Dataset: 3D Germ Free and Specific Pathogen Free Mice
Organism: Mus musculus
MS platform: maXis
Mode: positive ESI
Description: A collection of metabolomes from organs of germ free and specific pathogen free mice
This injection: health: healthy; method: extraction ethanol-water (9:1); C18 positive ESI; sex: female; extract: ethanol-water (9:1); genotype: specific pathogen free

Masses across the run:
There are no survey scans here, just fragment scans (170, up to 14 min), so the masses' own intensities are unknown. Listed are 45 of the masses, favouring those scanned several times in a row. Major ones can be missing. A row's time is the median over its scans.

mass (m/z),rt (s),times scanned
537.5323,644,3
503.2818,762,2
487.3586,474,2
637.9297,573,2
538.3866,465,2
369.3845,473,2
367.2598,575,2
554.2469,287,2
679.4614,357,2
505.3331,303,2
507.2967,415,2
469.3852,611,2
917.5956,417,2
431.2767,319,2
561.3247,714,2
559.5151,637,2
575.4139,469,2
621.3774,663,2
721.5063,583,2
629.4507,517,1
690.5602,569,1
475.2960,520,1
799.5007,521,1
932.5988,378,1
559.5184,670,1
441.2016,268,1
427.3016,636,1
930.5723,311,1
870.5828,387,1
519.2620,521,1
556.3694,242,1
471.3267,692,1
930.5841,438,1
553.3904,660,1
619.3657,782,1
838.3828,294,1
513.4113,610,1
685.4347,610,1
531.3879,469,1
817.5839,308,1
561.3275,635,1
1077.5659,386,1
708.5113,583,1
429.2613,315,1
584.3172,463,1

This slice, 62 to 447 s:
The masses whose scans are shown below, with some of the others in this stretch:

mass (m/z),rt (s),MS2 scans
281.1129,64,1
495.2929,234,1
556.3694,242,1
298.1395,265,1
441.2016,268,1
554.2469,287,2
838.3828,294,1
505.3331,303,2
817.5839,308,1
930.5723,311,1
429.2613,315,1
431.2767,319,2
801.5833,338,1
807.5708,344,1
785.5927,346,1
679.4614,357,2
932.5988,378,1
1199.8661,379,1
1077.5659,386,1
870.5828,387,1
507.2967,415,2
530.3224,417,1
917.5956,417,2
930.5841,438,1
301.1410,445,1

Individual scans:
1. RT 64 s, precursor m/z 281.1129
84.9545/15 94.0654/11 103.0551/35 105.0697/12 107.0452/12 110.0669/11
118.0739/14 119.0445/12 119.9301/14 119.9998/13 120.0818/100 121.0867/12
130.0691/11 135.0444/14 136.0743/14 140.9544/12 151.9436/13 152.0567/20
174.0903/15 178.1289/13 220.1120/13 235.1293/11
Tentatively Asp-Phe, NC(CC(=O)O)C(=O)NC(Cc1ccccc1)C(=O)O or a related isomer (C13H16N2O5, [M+H]+). (p = 0.63). Likely class: Carboxylic acids and derivatives.
Fragment ions:
174.0903: C11H12NO+ (C2H5NO4 lost)
135.0444: C8H7O2+ (C5H10N2O3 lost)
120.0818: C8H10N+ (C5H7NO5 lost)
119.0445: C3H7N2O3+ (C10H10O2 lost)
107.0452: C2H7N2O3+ (C11H10O2 lost)
105.0697: C8H9+ (C5H8N2O5 lost)
103.0551: C8H7+ (C5H10N2O5 lost)
94.0654: C6H8N+ (C7H9NO5 lost)

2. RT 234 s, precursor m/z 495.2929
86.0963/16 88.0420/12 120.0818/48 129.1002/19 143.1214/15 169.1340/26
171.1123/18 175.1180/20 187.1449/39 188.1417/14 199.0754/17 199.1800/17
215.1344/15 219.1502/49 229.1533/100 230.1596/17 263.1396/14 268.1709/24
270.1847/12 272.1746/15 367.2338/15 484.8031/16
By mass alone: 169.1340 C9H17N2O+, 86.0963 C5H12N+. Commonly read as 86.0963 (leucine or isoleucine immonium), though other structures fit.

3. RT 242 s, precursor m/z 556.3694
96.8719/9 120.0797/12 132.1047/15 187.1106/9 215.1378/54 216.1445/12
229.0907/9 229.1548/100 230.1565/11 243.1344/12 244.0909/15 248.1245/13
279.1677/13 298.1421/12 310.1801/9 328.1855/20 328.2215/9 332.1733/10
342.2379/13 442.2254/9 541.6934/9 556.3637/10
Tentative composition C27H50N5O7+. (p = 0.79).
Fragment ions:
342.2379: C17H32N3O4+
328.2215: C16H30N3O4+
328.1855: C15H26N3O5+
248.1245: C9H18N3O5+
243.1344: C11H19N2O4+
229.1548: C11H21N2O3+
216.1445: C8H18N5O2+

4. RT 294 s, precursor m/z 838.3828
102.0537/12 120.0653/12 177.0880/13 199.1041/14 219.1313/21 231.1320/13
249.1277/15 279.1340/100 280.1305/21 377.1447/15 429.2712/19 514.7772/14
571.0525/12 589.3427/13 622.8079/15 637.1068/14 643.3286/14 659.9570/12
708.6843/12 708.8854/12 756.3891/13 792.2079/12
By mass alone: 120.0653 C4H10NO3+.

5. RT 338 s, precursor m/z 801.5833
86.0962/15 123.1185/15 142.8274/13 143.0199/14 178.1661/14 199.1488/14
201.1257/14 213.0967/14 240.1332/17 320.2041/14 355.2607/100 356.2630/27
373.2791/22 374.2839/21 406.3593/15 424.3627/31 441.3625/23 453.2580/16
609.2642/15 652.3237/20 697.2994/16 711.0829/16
By mass alone: 86.0962 C5H12N+.

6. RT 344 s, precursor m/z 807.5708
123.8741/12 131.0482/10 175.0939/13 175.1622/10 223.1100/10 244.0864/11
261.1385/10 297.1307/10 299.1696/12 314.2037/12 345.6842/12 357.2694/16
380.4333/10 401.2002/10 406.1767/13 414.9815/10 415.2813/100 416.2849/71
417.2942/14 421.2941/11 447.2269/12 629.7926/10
Tentative composition C48H80NaO8+.

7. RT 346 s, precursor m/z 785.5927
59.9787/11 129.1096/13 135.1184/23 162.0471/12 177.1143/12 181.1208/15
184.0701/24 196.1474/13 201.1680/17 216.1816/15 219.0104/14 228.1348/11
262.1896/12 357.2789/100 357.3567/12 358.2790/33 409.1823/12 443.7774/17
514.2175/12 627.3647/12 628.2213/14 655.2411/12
The ion is C48H81O8+. A better scan would help confirm this. Some main peaks are unassigned, so the spectrum may be mixed.

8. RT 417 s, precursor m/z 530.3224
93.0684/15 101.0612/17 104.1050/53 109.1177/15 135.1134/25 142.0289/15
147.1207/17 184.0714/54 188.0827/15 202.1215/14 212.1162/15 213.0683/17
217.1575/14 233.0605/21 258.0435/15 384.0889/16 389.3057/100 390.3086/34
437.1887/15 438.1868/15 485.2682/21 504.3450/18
Tentative composition C27H49NO7P+.

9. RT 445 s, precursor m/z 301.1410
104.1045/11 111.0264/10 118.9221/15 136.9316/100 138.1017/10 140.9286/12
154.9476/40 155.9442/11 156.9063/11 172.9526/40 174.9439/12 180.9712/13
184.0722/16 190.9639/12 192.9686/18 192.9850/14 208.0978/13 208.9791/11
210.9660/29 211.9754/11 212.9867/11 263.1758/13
By mass alone: 138.1017 C7H12N3+.

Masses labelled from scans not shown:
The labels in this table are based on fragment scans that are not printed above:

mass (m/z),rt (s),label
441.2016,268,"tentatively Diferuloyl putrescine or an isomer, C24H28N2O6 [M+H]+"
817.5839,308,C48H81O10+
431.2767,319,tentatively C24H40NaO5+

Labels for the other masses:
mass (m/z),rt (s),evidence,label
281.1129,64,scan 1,"tentatively Asp-Phe or an isomer, C13H16N2O5 [M+H]+"
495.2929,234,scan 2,unassigned
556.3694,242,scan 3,tentatively C27H50N5O7+
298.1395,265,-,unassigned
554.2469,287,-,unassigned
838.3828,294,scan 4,unassigned
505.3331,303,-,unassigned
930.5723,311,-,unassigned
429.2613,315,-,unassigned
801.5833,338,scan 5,unassigned
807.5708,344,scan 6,tentatively C48H80NaO8+
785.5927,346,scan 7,probably C48H81O8+ (the spectrum may be mixed)
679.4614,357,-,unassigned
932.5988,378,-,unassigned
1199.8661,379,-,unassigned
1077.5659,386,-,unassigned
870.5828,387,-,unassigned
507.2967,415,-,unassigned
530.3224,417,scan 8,tentatively C27H49NO7P+
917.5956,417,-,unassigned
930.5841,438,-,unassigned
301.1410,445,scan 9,unassigned